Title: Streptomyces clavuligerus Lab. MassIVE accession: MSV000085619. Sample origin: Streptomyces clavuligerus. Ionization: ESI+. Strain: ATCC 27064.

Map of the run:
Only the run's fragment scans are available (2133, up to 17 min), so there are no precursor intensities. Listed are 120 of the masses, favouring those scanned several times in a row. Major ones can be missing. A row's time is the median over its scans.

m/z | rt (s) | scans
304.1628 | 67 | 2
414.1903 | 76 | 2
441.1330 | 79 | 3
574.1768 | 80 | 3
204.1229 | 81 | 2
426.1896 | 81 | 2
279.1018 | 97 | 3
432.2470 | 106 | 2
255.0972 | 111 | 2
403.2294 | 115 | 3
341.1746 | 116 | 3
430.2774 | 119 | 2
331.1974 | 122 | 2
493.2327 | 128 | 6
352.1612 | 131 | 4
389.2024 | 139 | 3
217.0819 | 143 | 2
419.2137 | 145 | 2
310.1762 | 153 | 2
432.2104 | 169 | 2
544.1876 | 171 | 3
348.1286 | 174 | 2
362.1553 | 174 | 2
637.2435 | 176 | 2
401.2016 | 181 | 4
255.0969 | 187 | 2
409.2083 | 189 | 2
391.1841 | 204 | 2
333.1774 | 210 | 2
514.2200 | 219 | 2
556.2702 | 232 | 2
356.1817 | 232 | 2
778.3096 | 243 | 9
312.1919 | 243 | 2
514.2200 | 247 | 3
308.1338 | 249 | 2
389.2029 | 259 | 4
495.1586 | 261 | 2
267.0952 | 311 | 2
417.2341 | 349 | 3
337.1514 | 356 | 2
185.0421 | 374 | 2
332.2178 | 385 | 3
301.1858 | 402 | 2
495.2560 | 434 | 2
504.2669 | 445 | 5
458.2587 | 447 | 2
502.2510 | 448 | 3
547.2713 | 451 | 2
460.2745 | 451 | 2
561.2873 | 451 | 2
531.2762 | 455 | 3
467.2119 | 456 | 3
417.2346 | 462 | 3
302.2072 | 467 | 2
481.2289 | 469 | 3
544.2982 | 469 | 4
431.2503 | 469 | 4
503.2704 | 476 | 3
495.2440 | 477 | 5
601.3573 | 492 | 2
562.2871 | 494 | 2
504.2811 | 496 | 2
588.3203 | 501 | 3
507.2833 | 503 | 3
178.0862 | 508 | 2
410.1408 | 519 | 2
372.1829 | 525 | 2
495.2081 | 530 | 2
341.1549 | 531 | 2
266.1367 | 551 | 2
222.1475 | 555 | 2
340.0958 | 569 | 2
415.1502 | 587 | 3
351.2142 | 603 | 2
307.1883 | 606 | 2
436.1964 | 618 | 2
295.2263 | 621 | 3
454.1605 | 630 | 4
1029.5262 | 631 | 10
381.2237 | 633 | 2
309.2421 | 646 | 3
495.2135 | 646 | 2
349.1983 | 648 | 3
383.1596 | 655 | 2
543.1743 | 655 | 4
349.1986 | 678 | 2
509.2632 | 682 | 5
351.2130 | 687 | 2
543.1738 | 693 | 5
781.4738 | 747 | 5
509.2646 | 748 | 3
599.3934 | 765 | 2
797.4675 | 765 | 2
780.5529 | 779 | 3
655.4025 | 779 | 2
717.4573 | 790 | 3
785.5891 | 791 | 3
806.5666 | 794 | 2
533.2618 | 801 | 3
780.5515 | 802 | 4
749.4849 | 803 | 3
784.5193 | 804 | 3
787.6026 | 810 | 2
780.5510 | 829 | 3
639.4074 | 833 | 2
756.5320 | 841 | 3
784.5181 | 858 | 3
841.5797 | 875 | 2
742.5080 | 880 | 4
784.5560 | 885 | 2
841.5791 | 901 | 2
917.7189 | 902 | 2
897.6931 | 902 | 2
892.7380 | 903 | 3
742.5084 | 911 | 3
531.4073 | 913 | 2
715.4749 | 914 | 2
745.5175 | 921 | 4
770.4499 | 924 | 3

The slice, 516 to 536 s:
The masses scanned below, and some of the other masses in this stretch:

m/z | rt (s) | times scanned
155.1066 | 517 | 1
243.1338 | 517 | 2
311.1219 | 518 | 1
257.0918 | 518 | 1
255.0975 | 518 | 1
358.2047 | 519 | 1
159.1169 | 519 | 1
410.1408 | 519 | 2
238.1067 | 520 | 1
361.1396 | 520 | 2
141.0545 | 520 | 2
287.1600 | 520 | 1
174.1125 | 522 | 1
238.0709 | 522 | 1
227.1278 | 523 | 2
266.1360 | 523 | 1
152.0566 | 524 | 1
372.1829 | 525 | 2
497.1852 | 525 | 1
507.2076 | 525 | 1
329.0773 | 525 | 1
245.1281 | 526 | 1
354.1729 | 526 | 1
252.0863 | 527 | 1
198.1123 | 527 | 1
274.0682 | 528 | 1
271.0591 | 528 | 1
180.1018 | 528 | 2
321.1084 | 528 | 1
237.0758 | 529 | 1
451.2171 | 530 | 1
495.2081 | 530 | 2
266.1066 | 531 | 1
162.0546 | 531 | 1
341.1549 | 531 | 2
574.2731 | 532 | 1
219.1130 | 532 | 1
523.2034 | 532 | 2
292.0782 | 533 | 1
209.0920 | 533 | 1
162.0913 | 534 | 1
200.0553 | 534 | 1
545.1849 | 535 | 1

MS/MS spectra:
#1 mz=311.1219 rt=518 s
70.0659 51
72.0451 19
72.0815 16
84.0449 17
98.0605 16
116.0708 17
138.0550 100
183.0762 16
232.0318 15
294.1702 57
Small ions: 138.0550 C7H8NO2+, 116.0708 C5H10NO2+, 98.0605 C5H8NO+, 84.0449 C4H6NO+. No confident formula. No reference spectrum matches.

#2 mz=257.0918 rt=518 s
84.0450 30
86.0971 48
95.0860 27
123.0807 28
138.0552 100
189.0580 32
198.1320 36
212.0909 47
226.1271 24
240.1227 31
Small ions: 138.0552 C7H8NO2+, 123.0807 C8H11O+, 95.0860 C7H11+, 86.0971 C5H12N+, 84.0450 C4H6NO+. No confident formula. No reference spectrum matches.

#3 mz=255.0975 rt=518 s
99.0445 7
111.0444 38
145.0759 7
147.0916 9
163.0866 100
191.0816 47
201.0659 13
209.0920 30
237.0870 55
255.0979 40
Composition C11H15N2O5+; not identified further. Estimated probability 1.00.
Peak formulas, by exact mass:
  99.0445 = C5H7O2+
  111.0444 = C6H7O2+
  145.0759 = C9H9N2+
  147.0916 = C9H11N2+
  163.0866 = C9H11N2O+
  191.0816 = C10H11N2O2+
  201.0659 = C11H9N2O2+
  209.0920 = C10H13N2O3+
  237.0870 = C11H13N2O4+
  255.0979 = precursor

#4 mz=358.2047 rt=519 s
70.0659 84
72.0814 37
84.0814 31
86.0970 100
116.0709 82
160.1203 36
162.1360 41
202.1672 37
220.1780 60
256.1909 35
Small ions: 116.0709 C5H10NO2+, 86.0970 C5H12N+, 84.0814 C5H10N+, 72.0814 C4H10N+. No confident formula. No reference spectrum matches.

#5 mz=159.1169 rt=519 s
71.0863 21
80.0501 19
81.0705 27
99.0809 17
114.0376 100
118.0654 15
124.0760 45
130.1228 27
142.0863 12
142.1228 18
Mass differences fit C6H6 to 81.0705. Small ions: 81.0705 C6H9+. No confident formula. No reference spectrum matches.

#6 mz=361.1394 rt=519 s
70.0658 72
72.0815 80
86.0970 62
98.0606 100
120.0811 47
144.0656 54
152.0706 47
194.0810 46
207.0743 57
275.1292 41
Ion formula probably C18H21N2O6+. This spectrum alone may not be enough to confirm it. Estimated probability 0.71.
Peak formulas, by exact mass:
  70.0658 = C4H8N+
  72.0815 = C4H10N+
  86.0970 = C5H12N+
  98.0606 = C5H8NO+
  120.0811 = C8H10N+
  144.0656 = C6H10NO3+
  152.0706 = C8H10NO2+
  194.0810 = C10H12NO3+
  275.1292 = C16H19O4+

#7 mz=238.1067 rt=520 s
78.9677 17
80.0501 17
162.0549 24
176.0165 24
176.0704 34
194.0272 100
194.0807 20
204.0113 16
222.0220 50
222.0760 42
Small ions: 80.0501 C5H6N+. No confident formula. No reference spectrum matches.

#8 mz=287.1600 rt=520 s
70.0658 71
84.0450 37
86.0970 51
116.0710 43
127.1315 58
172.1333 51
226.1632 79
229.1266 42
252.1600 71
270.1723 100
Ion formula probably C13H23N2O5+. This spectrum alone may not be enough to confirm it. Estimated probability 0.71.
Peak formulas, by exact mass:
  70.0658 = C4H8N+
  84.0450 = C4H6NO+
  86.0970 = C5H12N+
  116.0710 = C5H10NO2+
  172.1333 = C9H18NO2+

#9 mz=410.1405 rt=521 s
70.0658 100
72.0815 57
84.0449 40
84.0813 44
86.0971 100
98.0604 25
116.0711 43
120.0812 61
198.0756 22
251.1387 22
Small ions: 120.0812 C8H10N+, 116.0711 C5H10NO2+, 98.0604 C5H8NO+, 86.0971 C5H12N+, 84.0813 C5H10N+, 84.0449 C4H6NO+. No confident formula. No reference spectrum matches.

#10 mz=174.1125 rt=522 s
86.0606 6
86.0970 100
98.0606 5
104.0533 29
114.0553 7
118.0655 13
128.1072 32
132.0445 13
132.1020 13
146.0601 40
C8H16NO3+; most likely C8H15NO3 as [M+H]+. No structure assigned. Estimated probability 0.94. Class: Carboxylic acids and derivatives.
Peak formulas, by exact mass:
  86.0606 = C4H8NO+
  86.0970 = C5H12N+
  98.0606 = C5H8NO+
  114.0553 = C5H8NO2+
  128.1072 = C7H14NO+
  132.1020 = C6H14NO2+
Possible structures for C8H15NO3 [M+H]+ (probability):
  N-acetyl-l-leucine, CC(=O)NC(CC(C)C)C(=O)O: 0.36
  N-acetyl-d-norleucine, CCCCC(NC(C)=O)C(=O)O: 0.07
  N-Acetyl-allo-isoleucine, CCC(C)C(NC(C)=O)C(=O)O: 0.04
  not listed: 0.53

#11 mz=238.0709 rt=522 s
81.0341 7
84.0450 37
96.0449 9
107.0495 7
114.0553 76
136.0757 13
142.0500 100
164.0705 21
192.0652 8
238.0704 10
[M+H]+ of C11H11NO5; best candidate, uncertain: O=C(CN1C(=O)CCC1C(=O)O)c1ccco1. Estimated probability 0.67. Class: Carboxylic acids and derivatives.
Peak formulas, by exact mass:
  81.0341 = C5H5O+
  84.0450 = C4H6NO+
  96.0449 = C5H6NO+
  107.0495 = C7H7O+
  114.0553 = C5H8NO2+
  136.0757 = C8H10NO+
  142.0500 = C6H8NO3+
  164.0705 = C9H10NO2+
  192.0652 = C10H10NO3+
  238.0704 = precursor
Possible structures for C11H11NO5 [M+H]+ (probability):
  O=C(CN1C(=O)CCC1C(=O)O)c1ccco1: 0.67
  not listed: 0.33

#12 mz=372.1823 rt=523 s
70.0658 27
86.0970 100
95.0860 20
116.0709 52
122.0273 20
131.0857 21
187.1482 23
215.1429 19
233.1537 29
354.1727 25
Ion formula probably C21H26NO5+. Estimated probability 0.78.
Peak formulas, by exact mass:
  70.0658 = C4H8N+
  86.0970 = C5H12N+
  95.0860 = C7H11+
  116.0709 = C5H10NO2+
  131.0857 = C10H11+
  187.1482 = C14H19+
  215.1429 = C15H19O+
  233.1537 = C15H21O2+

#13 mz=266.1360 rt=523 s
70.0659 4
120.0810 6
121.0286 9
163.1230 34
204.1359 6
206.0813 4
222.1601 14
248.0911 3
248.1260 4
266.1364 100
Composition C12H21NNaO4+; not identified further. A better scan would help confirm this.

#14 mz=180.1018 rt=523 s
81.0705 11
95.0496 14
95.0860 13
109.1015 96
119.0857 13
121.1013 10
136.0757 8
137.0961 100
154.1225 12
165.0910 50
Composition C10H14NO2+; not identified further. Estimated probability 0.98.
Peak formulas, by exact mass:
  81.0705 = C6H9+
  95.0496 = C6H7O+
  95.0860 = C7H11+
  109.1015 = C8H13+
  119.0857 = C9H11+
  121.1013 = C9H13+
  136.0757 = C8H10NO+
  137.0961 = C9H13O+

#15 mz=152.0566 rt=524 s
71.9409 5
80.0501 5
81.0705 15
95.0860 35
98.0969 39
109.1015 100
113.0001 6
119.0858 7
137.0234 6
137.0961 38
No confident formula. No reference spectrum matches.

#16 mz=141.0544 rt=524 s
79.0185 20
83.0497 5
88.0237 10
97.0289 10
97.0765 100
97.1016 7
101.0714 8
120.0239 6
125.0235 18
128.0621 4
Composition C7H9O3+; not identified further. A better scan would help confirm this. Some main peaks are unassigned, so the spectrum may be mixed.

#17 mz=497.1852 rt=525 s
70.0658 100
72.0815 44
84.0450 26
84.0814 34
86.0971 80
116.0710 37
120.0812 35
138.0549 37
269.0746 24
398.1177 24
Small ions: 138.0549 C7H8NO2+, 120.0812 C8H10N+, 116.0710 C5H10NO2+, 86.0971 C5H12N+, 84.0814 C5H10N+, 84.0450 C4H6NO+. No confident formula. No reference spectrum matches.

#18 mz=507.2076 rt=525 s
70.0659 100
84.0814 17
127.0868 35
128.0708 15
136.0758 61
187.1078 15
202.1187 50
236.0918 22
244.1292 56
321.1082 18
C23H31N4O9+; most likely C23H30N4O9 as [M+H]+. No structure assigned. Estimated probability 0.78.
Peak formulas, by exact mass:
  70.0659 = C4H8N+
  84.0814 = C5H10N+
  127.0868 = C6H11N2O+
  128.0708 = C6H10NO2+
  136.0758 = C8H10NO+
  187.1078 = C8H15N2O3+
  202.1187 = C8H16N3O3+
  236.0918 = C12H14NO4+
  244.1292 = C10H18N3O4+
  321.1082 = C15H17N2O6+

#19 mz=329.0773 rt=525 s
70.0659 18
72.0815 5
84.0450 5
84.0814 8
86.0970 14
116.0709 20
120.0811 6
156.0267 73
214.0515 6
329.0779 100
Small ions: 120.0811 C8H10N+, 116.0709 C5H10NO2+, 86.0970 C5H12N+, 84.0814 C5H10N+, 84.0450 C4H6NO+. Candidate ion formulas, none certain: C11H18N2NaO6S+ 0.20. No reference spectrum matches.

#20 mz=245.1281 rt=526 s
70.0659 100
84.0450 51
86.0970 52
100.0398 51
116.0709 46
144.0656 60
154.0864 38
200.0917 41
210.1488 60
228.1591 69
Ion formula probably C14H17N2O2+. Estimated probability 0.68.
Peak formulas, by exact mass:
  70.0659 = C4H8N+
  84.0450 = C4H6NO+
  86.0970 = C5H12N+
  100.0398 = C4H6NO2+
  116.0709 = C5H10NO2+
  154.0864 = C8H12NO2+

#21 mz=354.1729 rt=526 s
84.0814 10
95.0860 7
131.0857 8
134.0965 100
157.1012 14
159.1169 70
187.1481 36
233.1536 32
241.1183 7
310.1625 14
C18H28NO4S+; most likely C18H27NO4S as [M+H]+. No structure assigned. Estimated probability 0.96.
Peak formulas, by exact mass:
  84.0814 = C5H10N+
  95.0860 = C7H11+
  131.0857 = C10H11+
  134.0965 = C9H12N+
  157.1012 = C12H13+
  159.1169 = C12H15+
  187.1481 = C14H19+
  233.1536 = C15H21O2+

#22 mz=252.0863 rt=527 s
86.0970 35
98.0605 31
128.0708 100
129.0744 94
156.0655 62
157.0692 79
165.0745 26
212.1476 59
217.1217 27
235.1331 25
Small ions: 156.0655 C7H10NO3+, 128.0708 C6H10NO2+, 98.0605 C5H8NO+, 86.0970 C5H12N+. No confident formula. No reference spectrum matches.

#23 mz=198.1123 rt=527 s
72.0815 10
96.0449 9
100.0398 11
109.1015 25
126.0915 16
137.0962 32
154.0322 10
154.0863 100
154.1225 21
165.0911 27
Composition C10H16NO3+; not identified further. Estimated probability 0.98.
Peak formulas, by exact mass:
  72.0815 = C4H10N+
  96.0449 = C5H6NO+
  100.0398 = C4H6NO2+
  109.1015 = C8H13+
  126.0915 = C7H12NO+
  137.0962 = C9H13O+
  154.0863 = C8H12NO2+
  154.1225 = C9H16NO+

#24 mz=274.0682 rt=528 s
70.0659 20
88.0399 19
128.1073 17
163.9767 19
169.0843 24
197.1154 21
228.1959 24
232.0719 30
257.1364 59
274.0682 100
Small ions: 88.0399 C3H6NO2+. No confident formula. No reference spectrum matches.

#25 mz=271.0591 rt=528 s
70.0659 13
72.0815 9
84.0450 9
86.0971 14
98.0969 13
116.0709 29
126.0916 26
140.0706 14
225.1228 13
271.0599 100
Small ions: 140.0706 C7H10NO2+, 126.0916 C7H12NO+, 116.0709 C5H10NO2+, 86.0971 C5H12N+, 84.0450 C4H6NO+. Candidate ion formulas, none certain: C9H12N4O4P+ 0.21. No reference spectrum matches.

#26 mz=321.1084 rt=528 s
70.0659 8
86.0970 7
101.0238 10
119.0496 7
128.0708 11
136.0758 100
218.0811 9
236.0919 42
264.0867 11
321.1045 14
Formula only (level 4): ion C15H17N2O6+; adduct uncertain.
Peak formulas, by exact mass:
  70.0659 = C4H8N+
  86.0970 = C5H12N+
  101.0238 = C4H5O3+
  119.0496 = C8H7O+
  128.0708 = C6H10NO2+
  136.0758 = C8H10NO+
  218.0811 = C12H12NO3+
  236.0919 = C12H14NO4+
  264.0867 = C13H14NO5+

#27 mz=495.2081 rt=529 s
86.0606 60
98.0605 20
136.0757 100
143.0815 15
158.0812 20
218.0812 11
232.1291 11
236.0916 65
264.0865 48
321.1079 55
C22H31N4O9+; most likely C22H30N4O9 as [M+H]+. No structure assigned. Estimated probability 0.93.
Peak formulas, by exact mass:
  86.0606 = C4H8NO+
  98.0605 = C5H8NO+
  136.0757 = C8H10NO+
  143.0815 = C6H11N2O2+
  158.0812 = C7H12NO3+
  218.0812 = C12H12NO3+
  232.1291 = C9H18N3O4+
  236.0916 = C12H14NO4+
  264.0865 = C13H14NO5+
  321.1079 = C15H17N2O6+

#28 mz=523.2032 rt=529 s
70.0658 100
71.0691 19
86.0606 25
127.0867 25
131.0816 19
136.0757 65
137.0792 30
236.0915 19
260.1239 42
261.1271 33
C23H31N4O10+; most likely C23H30N4O10 as [M+H]+. No structure assigned. Estimated probability 0.88.
Peak formulas, by exact mass:
  70.0658 = C4H8N+
  86.0606 = C4H8NO+
  127.0867 = C6H11N2O+
  131.0816 = C5H11N2O2+
  136.0757 = C8H10NO+
  236.0915 = C12H14NO4+
  260.1239 = C10H18N3O5+
  261.1271 = C19H17O+
Possible structures for C23H30N4O10 [M+H]+ (probability):
  O=C(O)CCC(=O)NC(Cc1ccc(O)cc1)C(=O)NCC(=O)N1CCCC1C(=O)NC(CO)C(=O)O (in silico): 0.18
  not listed: 0.82

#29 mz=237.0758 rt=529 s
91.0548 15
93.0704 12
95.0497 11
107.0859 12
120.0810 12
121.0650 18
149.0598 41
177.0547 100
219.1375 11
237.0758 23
Mass differences fit C2H4O2 to 177.0547. Candidate ion formulas, none certain: C12H13O5+ 0.87. The first would be C12H12O5 as [M+H]+. Assuming C12H13O5+: fragments: 177.0547 C10H9O3+, 149.0598 C9H9O2+, 121.0650 C8H9O+, 107.0859 C8H11+, 95.0497 C6H7O+, 93.0704 C7H9+, 91.0548 C7H7+. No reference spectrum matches.

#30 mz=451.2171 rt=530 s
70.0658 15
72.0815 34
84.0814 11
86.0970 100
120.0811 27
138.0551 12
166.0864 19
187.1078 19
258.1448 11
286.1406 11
Small ions: 138.0551 C7H8NO2+, 120.0811 C8H10N+, 86.0970 C5H12N+, 84.0814 C5H10N+. No confident formula. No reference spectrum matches.

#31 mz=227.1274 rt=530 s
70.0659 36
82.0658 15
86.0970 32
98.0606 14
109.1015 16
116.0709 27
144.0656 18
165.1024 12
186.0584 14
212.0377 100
Small ions: 165.1024 C9H13N2O+, 109.1015 C8H13+, 86.0970 C5H12N+, 82.0658 C5H8N+. No confident formula. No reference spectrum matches.

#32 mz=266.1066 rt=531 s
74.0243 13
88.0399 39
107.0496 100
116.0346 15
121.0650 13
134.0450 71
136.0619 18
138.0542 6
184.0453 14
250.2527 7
Small ions: 136.0619 C5H6N5+, 121.0650 C8H9O+, 116.0346 C4H6NO3+, 107.0496 C7H7O+, 88.0399 C3H6NO2+. No confident formula. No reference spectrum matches.

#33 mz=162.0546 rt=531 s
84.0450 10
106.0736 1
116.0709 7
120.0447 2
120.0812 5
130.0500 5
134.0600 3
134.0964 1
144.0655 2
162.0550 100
Ion formula probably C9H8NO2+.

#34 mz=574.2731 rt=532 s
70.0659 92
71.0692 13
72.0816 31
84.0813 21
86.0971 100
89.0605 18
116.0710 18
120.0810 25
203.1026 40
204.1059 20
Small ions: 120.0810 C8H10N+, 116.0710 C5H10NO2+, 86.0971 C5H12N+, 84.0813 C5H10N+. No confident formula. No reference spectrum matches.

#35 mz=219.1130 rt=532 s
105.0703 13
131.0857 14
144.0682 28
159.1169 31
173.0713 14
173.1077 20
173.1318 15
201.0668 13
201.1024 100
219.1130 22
Composition C12H15N2O2+; not identified further. Estimated probability 0.99.
Peak formulas, by exact mass:
  105.0703 = C8H9+
  131.0857 = C10H11+
  144.0682 = C9H8N2+•
  173.0713 = C10H9N2O+
  173.1077 = C11H13N2+
  201.1024 = C12H13N2O+
  219.1130 = precursor

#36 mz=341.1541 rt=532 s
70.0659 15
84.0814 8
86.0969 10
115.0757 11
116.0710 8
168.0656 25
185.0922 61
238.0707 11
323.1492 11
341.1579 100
Small ions: 168.0656 C8H10NO3+, 116.0710 C5H10NO2+, 115.0757 C6H11O2+, 86.0969 C5H12N+, 84.0814 C5H10N+. No confident formula. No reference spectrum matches.

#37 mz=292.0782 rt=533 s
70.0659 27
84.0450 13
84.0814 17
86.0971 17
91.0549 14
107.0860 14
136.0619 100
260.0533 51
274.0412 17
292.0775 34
Mass differences fit CH4O to 260.0533. Small ions: 136.0619 C5H6N5+, 107.0860 C8H11+, 91.0549 C7H7+, 86.0971 C5H12N+, 84.0814 C5H10N+, 84.0450 C4H6NO+. No confident formula. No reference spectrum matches.

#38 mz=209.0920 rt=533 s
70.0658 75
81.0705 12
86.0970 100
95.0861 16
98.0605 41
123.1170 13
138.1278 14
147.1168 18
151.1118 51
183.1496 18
C10H13N2O3+; most likely C10H12N2O3 as [M+H]+. No structure assigned.

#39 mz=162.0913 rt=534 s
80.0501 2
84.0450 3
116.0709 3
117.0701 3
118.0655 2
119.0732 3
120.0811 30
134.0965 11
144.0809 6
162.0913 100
Composition C10H12NO+; not identified further. Estimated probability 1.00.
Peak formulas, by exact mass:
  80.0501 = C5H6N+
  84.0450 = C4H6NO+
  117.0701 = C9H9+
  118.0655 = C8H8N+
  120.0811 = C8H10N+
  134.0965 = C9H12N+
  144.0809 = C10H10N+
  162.0913 = precursor

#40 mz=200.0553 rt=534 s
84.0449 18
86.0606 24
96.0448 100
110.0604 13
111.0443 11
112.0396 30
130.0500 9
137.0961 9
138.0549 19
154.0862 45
Tentatively Clavulanic acid, O=C(O)C1C(=CCO)OC2CC(=O)N21 or a related isomer (C8H9NO5, [M+H]+). Estimated probability 0.65.
Peak formulas, by exact mass:
  84.0449 = C4H6NO+
  86.0606 = C4H8NO+
  96.0448 = C5H6NO+
  110.0604 = C6H8NO+
  111.0443 = C6H7O2+
  112.0396 = C5H6NO2+
  130.0500 = C5H8NO3+
  138.0549 = C7H8NO2+
Possible structures for C8H9NO5 [M+H]+ (probability):
  Clavulanic acid, O=C(O)C1C(=CCO)OC2CC(=O)N21: 0.45
  2-(prop-2-ynoylamino)pentanedioic acid, C#CC(=O)NC(CCC(=O)O)C(=O)O: 0.25
  not listed: 0.30

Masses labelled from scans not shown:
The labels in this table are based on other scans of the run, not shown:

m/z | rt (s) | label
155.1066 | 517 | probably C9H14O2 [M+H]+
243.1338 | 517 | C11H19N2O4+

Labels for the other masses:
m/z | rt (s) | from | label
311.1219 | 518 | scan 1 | no label
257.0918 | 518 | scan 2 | no label
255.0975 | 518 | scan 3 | C11H15N2O5+
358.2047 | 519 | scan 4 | no label
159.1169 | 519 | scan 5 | no label
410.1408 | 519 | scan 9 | no label
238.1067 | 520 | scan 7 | no label
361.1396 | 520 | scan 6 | tentatively C18H21N2O6+
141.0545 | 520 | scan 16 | probably C7H9O3+ (the spectrum may be mixed)
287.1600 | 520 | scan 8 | tentatively C13H23N2O5+
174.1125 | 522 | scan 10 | probably C8H15NO3 [M+H]+
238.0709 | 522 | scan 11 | tentatively O=C(CN1C(=O)CCC1C(=O)O)c1ccco1, C11H11NO5 [M+H]+
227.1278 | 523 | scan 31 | no label
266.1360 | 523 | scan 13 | probably C12H21NNaO4+
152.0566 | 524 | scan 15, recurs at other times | no label (perhaps background, or a peak's tail)
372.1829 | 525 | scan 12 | tentatively C21H26NO5+
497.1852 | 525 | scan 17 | no label
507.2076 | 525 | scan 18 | probably C23H30N4O9 [M+H]+
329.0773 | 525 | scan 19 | no label
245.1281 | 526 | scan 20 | tentatively C14H17N2O2+
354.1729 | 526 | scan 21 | probably C18H27NO4S [M+H]+
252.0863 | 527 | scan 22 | no label
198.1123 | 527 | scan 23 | C10H16NO3+
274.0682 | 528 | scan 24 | no label
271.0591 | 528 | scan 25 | no label
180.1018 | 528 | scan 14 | C10H14NO2+
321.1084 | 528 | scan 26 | C15H17N2O6+
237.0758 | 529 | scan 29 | no label
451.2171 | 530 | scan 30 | no label
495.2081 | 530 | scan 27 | probably C22H30N4O9 [M+H]+
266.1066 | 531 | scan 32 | no label
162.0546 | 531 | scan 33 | tentatively C9H8NO2+
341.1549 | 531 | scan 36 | no label
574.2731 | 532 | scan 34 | no label
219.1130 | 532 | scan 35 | C12H15N2O2+
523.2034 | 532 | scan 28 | probably C23H30N4O10 [M+H]+
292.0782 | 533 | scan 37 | no label
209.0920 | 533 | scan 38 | probably C10H12N2O3 [M+H]+
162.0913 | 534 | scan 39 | C10H12NO+
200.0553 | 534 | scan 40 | tentatively Clavulanic acid or an isomer, C8H9NO5 [M+H]+
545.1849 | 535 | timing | probably [M+Na]+ of the molecule that gives 523.2034 (C23H30N4O10)

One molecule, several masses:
- At 532 s, 2 masses probably come from one molecule, C23H30N4O10: 523.2034 [M+H]+ and 545.1849 [M+Na]+.